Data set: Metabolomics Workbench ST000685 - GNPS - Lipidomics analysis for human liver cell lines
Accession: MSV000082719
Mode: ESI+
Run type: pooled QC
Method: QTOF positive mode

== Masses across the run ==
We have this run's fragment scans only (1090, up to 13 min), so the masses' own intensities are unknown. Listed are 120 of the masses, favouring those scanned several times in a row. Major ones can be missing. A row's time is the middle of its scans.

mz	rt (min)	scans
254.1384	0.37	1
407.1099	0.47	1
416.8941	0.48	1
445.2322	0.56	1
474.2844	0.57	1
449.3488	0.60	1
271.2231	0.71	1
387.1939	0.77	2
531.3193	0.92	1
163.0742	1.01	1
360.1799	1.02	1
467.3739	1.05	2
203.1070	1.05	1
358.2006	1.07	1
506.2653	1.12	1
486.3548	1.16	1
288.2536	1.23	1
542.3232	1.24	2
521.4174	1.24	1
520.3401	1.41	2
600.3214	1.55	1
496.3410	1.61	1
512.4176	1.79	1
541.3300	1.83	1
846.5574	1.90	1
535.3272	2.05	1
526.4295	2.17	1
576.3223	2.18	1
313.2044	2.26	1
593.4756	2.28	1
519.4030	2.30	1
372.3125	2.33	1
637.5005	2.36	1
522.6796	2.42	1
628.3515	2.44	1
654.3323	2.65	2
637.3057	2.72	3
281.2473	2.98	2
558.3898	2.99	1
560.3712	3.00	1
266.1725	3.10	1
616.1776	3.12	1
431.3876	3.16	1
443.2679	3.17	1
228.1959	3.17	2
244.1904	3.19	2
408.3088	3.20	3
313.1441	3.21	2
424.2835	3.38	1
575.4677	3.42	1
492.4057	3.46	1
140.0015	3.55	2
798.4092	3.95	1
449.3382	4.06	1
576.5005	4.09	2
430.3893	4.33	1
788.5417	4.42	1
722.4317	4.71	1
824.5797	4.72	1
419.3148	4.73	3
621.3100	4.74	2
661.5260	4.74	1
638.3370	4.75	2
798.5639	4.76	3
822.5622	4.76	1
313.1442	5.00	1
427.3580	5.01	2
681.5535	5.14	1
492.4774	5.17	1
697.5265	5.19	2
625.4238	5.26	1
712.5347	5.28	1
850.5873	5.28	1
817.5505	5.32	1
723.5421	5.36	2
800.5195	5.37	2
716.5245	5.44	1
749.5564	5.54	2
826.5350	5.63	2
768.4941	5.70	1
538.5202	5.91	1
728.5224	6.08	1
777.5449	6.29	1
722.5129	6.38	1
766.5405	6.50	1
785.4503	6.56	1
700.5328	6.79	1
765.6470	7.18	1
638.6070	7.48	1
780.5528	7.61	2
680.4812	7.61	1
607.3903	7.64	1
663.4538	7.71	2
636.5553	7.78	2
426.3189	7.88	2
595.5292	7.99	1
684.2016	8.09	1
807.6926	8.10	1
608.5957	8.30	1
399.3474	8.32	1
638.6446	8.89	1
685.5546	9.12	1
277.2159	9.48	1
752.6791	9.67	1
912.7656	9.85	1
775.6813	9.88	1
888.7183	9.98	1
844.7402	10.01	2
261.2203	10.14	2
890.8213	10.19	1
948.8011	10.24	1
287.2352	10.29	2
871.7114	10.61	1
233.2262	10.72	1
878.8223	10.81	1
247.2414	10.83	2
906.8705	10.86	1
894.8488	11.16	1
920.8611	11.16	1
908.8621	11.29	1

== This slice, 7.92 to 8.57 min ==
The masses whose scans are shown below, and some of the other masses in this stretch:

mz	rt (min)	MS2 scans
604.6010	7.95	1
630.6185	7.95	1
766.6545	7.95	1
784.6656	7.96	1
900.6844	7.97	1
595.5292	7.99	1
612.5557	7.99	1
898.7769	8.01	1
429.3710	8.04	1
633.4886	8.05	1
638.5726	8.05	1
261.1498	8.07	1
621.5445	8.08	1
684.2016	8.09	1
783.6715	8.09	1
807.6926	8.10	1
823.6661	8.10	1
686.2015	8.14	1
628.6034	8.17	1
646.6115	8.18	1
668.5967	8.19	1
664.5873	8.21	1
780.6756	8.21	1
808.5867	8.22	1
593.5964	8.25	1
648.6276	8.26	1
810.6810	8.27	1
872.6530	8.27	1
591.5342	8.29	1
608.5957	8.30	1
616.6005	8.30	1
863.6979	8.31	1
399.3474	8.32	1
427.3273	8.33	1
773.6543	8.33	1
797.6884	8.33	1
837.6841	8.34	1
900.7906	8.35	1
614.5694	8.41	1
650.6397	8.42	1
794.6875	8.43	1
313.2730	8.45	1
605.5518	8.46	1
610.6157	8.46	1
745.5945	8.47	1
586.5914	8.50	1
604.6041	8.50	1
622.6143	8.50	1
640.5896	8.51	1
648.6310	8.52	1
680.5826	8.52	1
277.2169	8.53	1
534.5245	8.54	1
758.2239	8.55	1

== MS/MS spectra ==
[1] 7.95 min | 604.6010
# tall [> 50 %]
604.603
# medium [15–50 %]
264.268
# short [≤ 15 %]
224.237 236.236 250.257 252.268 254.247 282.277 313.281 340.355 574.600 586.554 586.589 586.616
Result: Composition C40H78NO2+; not identified further. (p = 1.00). Likely class: Sphingolipids.
Annotated peaks:
- 236.236: C16H30N+
- 252.268: C17H34N+
- 264.268: C18H34N+
- 282.277: C18H36NO+
- 340.355: C22H46NO+
- 586.589: C40H76NO+
- 604.603: precursor

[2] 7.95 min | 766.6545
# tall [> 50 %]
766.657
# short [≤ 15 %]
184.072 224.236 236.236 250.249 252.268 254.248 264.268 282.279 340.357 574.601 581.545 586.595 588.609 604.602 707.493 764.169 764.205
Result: Composition C46H88NO7+; not identified further. (p = 0.96).
Annotated peaks:
- 224.236: C15H30N+
- 236.236: C16H30N+
- 252.268: C17H34N+
- 254.248: C16H32NO+
- 264.268: C18H34N+
- 282.279: C18H36NO+
- 340.357: C22H46NO+
- 581.545: C37H73O4+
- 586.595: C40H76NO+
- 588.609: C40H78NO+
- 604.602: C40H78NO2+
- 766.657: precursor

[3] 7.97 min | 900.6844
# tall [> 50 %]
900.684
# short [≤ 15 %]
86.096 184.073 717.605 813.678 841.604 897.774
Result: Composition C52H96NNaO7P+; not identified further. (p = 0.95). Likely class: Glycerophospholipids.
Annotated peaks:
- 86.096: C5H12N+
- 841.604: C49H87NaO7P+
- 900.684: precursor

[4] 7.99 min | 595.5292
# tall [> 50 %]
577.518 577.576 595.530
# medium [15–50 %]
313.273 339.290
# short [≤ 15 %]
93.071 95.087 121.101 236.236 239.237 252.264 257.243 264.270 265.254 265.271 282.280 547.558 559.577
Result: Ion C37H71O5+, likely [M+H]+ of C37H70O5; structure open. (p = 0.98).
Annotated peaks:
- 313.273: C19H37O3+
- 339.290: C21H39O3+
- 577.518: C37H69O4+
- 595.530: precursor

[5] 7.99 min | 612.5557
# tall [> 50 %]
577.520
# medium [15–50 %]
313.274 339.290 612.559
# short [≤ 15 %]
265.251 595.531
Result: Comes out with scan 4, and together they fit one molecule, C37H70O5, as [M+H]+ there and [M+NH4]+ here. The fragments point to diacylglycerol: DG 16:0_18:1, C37H70O5, [M+NH4]+.
Annotated peaks:
- 313.274: C19H37O3+
- 339.290: C21H39O3+
- 577.520: C37H69O4+
- 595.531: C37H71O5+
- 612.559: precursor

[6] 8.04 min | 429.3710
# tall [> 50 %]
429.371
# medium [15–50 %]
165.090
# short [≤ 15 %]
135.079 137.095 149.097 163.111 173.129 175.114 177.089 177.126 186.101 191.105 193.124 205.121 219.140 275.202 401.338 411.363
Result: Composition C29H49O2+; not identified further. (p = 0.98).
Ranked candidates for C29H48O2 [M+H]+:
- Cc1c(C)c2c(c(C)c1O)CCC(C)(C=CCC(C)CCCC(C)CCCC(C)C)O2, p=0.26
- none of these, p=0.74
Annotated peaks:
- 135.079: C9H11O+
- 137.095: C9H13O+
- 163.111: C11H15O+
- 165.090: C10H13O2+
- 177.126: C12H17O+
- 191.105: C12H15O2+
- 205.121: C13H17O2+
- 401.338: C27H45O2+
- 411.363: C29H47O+
- 429.371: precursor

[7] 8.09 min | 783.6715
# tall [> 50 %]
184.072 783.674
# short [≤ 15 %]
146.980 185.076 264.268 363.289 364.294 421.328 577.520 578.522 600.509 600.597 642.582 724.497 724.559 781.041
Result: Tentatively the lipid SM 41:1;O2 (C46H93N2O6P, [M+H-H2O]+). (p = 0.62).
Annotated peaks:
- 184.072: C5H15NO4P+
- 264.268: C18H34N+
- 600.509: C35H71NO4P+
- 783.674: precursor

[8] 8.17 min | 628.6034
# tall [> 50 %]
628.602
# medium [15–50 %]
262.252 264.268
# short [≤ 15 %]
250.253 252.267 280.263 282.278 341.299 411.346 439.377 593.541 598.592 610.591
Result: Composition C42H78NO2+; not identified further. (p = 0.99).
Annotated peaks:
- 250.253: C17H32N+
- 252.267: C17H34N+
- 262.252: C18H32N+
- 264.268: C18H34N+
- 280.263: C18H34NO+
- 282.278: C18H36NO+
- 598.592: C41H76NO+
- 610.591: C42H76NO+
- 628.602: precursor

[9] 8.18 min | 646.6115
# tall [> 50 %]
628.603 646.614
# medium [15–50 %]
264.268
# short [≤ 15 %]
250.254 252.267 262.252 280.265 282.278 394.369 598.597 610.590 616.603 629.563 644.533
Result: Lipid: Cer 42:3;O2 (C42H79NO3, [M+H]+).
Annotated peaks:
- 252.267: C17H34N+
- 262.252: C18H32N+
- 264.268: C18H34N+
- 282.278: C18H36NO+
- 610.590: C42H76NO+
- 616.603: C41H78NO2+
- 628.603: C42H78NO2+
- 646.614: precursor

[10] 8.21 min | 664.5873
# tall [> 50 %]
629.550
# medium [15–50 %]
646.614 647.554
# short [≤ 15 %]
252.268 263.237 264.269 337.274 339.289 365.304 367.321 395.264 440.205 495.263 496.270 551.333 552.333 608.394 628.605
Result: Tentative composition C41H78NO5+.
Annotated peaks:
- 264.269: C18H34N+
- 337.274: C21H37O3+
- 339.289: C21H39O3+
- 365.304: C23H41O3+
- 367.321: C23H43O3+
- 629.550: C41H73O4+

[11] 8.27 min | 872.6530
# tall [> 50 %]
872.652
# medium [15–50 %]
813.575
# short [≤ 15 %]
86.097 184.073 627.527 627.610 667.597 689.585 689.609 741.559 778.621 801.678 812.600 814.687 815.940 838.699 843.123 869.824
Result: Ion C50H92NNaO7P+, likely [M+Na]+ of C50H92NO7P; structure open. (p = 0.73). Likely class: Glycerophospholipids.
Annotated peaks:
- 627.610: C43H79O2+
- 812.600: C48H86NaO6P+•
- 813.575: C47H83NaO7P+
- 872.652: precursor

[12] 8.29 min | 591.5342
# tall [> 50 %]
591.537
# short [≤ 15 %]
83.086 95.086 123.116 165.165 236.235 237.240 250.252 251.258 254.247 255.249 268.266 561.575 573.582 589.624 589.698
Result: Fragments with one fitting formula: 123.116 C9H15+, 95.086 C7H11+, 83.086 C6H11+. Formula: undetermined. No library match.

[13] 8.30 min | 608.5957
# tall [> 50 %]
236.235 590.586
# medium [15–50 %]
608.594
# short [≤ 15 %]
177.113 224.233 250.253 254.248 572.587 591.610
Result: Tentatively the lipid Cer 39:1;O2 (C39H77NO3, [M+H]+). (p = 0.62).
Annotated peaks:
- 236.235: C16H30N+
- 250.253: C17H32N+
- 590.586: C39H76NO2+
- 608.594: precursor

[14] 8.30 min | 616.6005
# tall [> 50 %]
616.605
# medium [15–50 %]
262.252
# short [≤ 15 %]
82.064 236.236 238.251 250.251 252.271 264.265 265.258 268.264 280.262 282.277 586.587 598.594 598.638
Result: Tentatively the lipid Cer 41:2;O2 (C41H79NO3, [M+H-H2O]+). (p = 0.66).
Annotated peaks:
- 236.236: C16H30N+
- 250.251: C17H32N+
- 262.252: C18H32N+
- 268.264: C17H34NO+
- 280.262: C18H34NO+
- 586.587: C40H76NO+
- 598.594: C41H76NO+
- 616.605: precursor

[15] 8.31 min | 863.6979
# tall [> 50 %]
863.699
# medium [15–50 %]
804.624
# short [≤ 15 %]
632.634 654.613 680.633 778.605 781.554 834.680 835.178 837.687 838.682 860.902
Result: [M+Na]+ of SM 44:2;O2, C49H97N2O6P. (p = 0.96).
Annotated peaks:
- 778.605: C44H86NNaO6P+
- 804.624: C46H88NNaO6P+
- 863.699: precursor

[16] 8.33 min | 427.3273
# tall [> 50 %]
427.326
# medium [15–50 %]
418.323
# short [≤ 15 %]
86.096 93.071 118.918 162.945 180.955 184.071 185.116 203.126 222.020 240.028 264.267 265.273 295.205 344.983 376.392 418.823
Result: Fragments with one fitting formula: 86.096 C5H12N+. Formula: undetermined. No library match.

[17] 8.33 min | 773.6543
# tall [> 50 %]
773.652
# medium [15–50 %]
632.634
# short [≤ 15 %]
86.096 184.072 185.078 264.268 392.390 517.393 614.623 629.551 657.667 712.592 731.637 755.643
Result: Composition C44H90N2O6P+; not identified further. (p = 1.00). Likely class: Organic phosphoric acids and derivatives.
Annotated peaks:
- 184.072: C5H15NO4P+
- 264.268: C18H34N+
- 614.623: C42H80NO+
- 632.634: C42H82NO2+
- 755.643: C44H88N2O5P+
- 773.652: precursor

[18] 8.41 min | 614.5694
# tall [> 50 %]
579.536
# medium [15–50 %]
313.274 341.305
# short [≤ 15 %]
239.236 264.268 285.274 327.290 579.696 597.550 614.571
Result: Lipid: DG 16:0_18:0 (C37H72O5, [M+NH4]+).
Annotated peaks:
- 264.268: C18H34N+
- 313.274: C19H37O3+
- 341.305: C21H41O3+
- 579.536: C37H71O4+
- 614.571: precursor

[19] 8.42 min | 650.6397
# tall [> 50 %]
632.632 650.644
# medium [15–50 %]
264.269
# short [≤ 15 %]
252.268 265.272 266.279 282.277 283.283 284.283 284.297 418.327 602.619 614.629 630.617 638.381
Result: Tentatively the lipid Cer 42:1;O2 (C42H83NO3, [M+H]+). (p = 0.54).
Annotated peaks:
- 264.269: C18H34N+
- 632.632: C42H82NO2+
- 650.644: precursor

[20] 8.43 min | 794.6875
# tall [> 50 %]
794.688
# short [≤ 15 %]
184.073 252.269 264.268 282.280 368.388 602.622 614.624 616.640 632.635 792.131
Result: Ion C48H92NO7+, likely [M+H-H2O]+ of C48H93NO8; structure open. (p = 0.99). Likely class: Sphingolipids.
Annotated peaks:
- 252.269: C17H34N+
- 264.268: C18H34N+
- 282.280: C18H36NO+
- 368.388: C24H50NO+
- 602.622: C41H80NO+
- 614.624: C42H80NO+
- 616.640: C42H82NO+
- 632.635: C42H82NO2+
- 794.688: precursor

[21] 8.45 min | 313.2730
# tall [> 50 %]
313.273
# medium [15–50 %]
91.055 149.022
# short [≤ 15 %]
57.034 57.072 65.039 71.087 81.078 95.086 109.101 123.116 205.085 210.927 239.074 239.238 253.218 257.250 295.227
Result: Composition C19H37O3+; not identified further. May be an in-source fragment.

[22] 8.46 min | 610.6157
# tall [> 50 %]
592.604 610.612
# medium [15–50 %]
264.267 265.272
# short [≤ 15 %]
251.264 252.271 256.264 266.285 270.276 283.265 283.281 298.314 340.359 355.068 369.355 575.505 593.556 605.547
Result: Likely the lipid Cer 39:0;O2 (C39H79NO3, [M+H]+). (p = 0.76).
Annotated peaks:
- 256.264: C16H34NO+
- 264.267: C18H34N+
- 266.285: C18H36N+
- 340.359: C22H46NO+
- 592.604: C39H78NO2+
- 610.612: precursor

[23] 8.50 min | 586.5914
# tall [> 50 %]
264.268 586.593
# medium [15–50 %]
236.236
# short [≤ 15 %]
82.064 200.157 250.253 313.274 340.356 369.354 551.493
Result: Ion C40H76NO+, likely [M+H-2H2O]+ of C40H79NO3; structure open. (p = 0.84). Likely class: Sphingolipids.
Annotated peaks:
- 236.236: C16H30N+
- 250.253: C17H32N+
- 264.268: C18H34N+
- 586.593: precursor

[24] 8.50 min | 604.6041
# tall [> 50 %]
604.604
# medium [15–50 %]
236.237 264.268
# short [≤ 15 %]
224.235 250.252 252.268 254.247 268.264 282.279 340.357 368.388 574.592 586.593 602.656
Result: Elutes with scan 23, and together they fit one molecule, C40H79NO3, as [M+H-2H2O]+ there and [M+H-H2O]+ here. So this ion is probably C40H78NO2+.
Annotated peaks:
- 224.235: C15H30N+
- 236.237: C16H30N+
- 250.252: C17H32N+
- 252.268: C17H34N+
- 254.247: C16H32NO+
- 264.268: C18H34N+
- 282.279: C18H36NO+
- 574.592: C39H76NO+
- 586.593: C40H76NO+
- 604.604: precursor

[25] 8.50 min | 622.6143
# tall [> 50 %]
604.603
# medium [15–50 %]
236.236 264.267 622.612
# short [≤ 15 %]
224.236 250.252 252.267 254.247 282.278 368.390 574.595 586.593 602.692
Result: Elutes with scan 23, and together they fit one molecule, C40H79NO3, as [M+H-2H2O]+ there and [M+H]+ here. [M+H]+ of Cer 40:1;O2, C40H79NO3 (rule-based lipid annotation). Sum composition; the individual chains are not resolved.
Annotated peaks:
- 236.236: C16H30N+
- 250.252: C17H32N+
- 254.247: C16H32NO+
- 264.267: C18H34N+
- 282.278: C18H36NO+
- 586.593: C40H76NO+
- 604.603: C40H78NO2+
- 622.612: precursor

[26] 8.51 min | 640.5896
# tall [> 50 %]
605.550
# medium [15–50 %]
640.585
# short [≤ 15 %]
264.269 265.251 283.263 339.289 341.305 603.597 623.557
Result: Ion C39H78NO5+, likely [M+NH4]+ of C39H74O5; structure open. (p = 0.99).
Annotated peaks:
- 339.289: C21H39O3+
- 341.305: C21H41O3+
- 605.550: C39H73O4+
- 640.585: precursor

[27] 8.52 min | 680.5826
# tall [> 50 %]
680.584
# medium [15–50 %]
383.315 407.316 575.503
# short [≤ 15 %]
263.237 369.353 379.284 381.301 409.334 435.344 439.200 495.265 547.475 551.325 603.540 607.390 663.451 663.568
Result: [M+NH4]+ of TG 38:2, C41H74O6 (rule-based lipid annotation).
Annotated peaks:
- 263.237: C18H31O+
- 369.353: C27H45+
- 379.284: C23H39O4+
- 381.301: C23H41O4+
- 383.315: C23H43O4+
- 407.316: C25H43O4+
- 435.344: C27H47O4+
- 575.503: C37H67O4+
- 680.584: precursor

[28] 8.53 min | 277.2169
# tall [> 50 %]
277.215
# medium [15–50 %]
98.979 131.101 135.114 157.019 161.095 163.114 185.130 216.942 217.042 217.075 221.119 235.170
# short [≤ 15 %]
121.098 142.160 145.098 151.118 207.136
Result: Tentative composition C18H29O2+. Some main peaks are unassigned, so the spectrum may be mixed.

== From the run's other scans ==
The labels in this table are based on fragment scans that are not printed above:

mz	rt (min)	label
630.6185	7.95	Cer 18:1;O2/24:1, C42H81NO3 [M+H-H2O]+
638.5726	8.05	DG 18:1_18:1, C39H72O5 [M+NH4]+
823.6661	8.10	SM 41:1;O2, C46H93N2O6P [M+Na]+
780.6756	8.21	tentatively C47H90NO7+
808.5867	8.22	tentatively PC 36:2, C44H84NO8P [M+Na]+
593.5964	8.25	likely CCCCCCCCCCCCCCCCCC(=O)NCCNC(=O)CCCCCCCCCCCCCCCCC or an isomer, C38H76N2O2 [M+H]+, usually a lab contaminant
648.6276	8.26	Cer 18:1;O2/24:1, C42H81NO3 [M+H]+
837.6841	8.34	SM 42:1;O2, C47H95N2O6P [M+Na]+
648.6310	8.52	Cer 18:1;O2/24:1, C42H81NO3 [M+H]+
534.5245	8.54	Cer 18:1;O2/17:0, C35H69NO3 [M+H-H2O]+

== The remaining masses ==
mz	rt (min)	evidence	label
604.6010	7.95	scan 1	C40H78NO2+
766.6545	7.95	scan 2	C46H88NO7+
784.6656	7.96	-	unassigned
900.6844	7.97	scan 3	C52H96NNaO7P+
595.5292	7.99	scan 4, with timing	probably [M+H]+ of the molecule that gives 612.5557 (DG 16:0_18:1)
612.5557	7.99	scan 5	DG 16:0_18:1, C37H70O5 [M+NH4]+
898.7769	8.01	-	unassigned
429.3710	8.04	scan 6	C29H49O2+
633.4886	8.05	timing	probably [M+K]+ of the molecule that gives 612.5557 (DG 16:0_18:1)
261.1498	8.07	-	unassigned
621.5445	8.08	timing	probably [M+H]+ of the molecule that gives 638.5726 (DG 18:1_18:1)
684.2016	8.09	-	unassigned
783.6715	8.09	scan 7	tentatively SM 41:1;O2, C46H93N2O6P [M+H-H2O]+
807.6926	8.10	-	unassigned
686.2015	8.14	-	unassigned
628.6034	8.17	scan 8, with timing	probably [M+H-H2O]+ of the molecule that gives 646.6115 (Cer 42:3;O2)
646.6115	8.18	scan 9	Cer 42:3;O2, C42H79NO3 [M+H]+
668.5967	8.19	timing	probably [M+Na]+ of the molecule that gives 646.6115 (Cer 42:3;O2)
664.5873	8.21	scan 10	tentatively C41H78NO5+
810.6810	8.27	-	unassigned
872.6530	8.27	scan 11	probably C50H92NO7P [M+Na]+
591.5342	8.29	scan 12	unassigned
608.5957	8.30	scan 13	tentatively Cer 39:1;O2, C39H77NO3 [M+H]+
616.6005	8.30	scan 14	tentatively Cer 41:2;O2, C41H79NO3 [M+H-H2O]+
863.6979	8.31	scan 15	SM 44:2;O2, C49H97N2O6P [M+Na]+
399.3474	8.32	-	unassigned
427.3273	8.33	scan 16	unassigned
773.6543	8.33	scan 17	C44H90N2O6P+
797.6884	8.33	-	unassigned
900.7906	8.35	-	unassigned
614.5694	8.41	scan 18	DG 16:0_18:0, C37H72O5 [M+NH4]+
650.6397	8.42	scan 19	tentatively Cer 42:1;O2, C42H83NO3 [M+H]+
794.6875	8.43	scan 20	probably C48H93NO8 [M+H-H2O]+
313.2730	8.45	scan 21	probably C19H37O3+
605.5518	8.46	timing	probably [M+H-H2O]+ of the molecule that gives 640.5896 (C39H74O5)
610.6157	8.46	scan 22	likely Cer 39:0;O2, C39H79NO3 [M+H]+
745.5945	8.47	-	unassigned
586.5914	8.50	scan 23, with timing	probably [M+H-2H2O]+ of the molecule that gives 622.6143 (Cer 40:1;O2)
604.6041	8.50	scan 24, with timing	probably [M+H-H2O]+ of the molecule that gives 622.6143 (Cer 40:1;O2)
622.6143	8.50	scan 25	Cer 40:1;O2, C40H79NO3 [M+H]+
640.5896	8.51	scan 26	probably C39H74O5 [M+NH4]+
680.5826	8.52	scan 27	TG 38:2, C41H74O6 [M+NH4]+
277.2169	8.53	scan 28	tentatively C18H29O2+ (the spectrum may be mixed)
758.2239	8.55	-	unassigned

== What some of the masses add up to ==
- At 7.99 min, 3 masses probably come from one molecule, DG 16:0_18:1 (C37H70O5): 612.5557 [M+NH4]+, 595.5292 [M+H]+ and 633.4886 [M+K]+.
- At 8.05 min, 2 masses probably come from one molecule, DG 18:1_18:1 (C39H72O5): 638.5726 [M+NH4]+ and 621.5445 [M+H]+.
- At 8.18 min, 3 masses probably come from one molecule, Cer 42:3;O2 (C42H79NO3): 646.6115 [M+H]+, 668.5967 [M+Na]+ and 628.6034 [M+H-H2O]+.
- At 8.50 min, 3 masses probably come from one molecule, Cer 40:1;O2 (C40H79NO3): 622.6143 [M+H]+, 604.6041 [M+H-H2O]+ and 586.5914 [M+H-2H2O]+.
- At 8.51 min, 2 masses probably come from one molecule, C39H74O5: 640.5896 [M+NH4]+ and 605.5518 [M+H-H2O]+.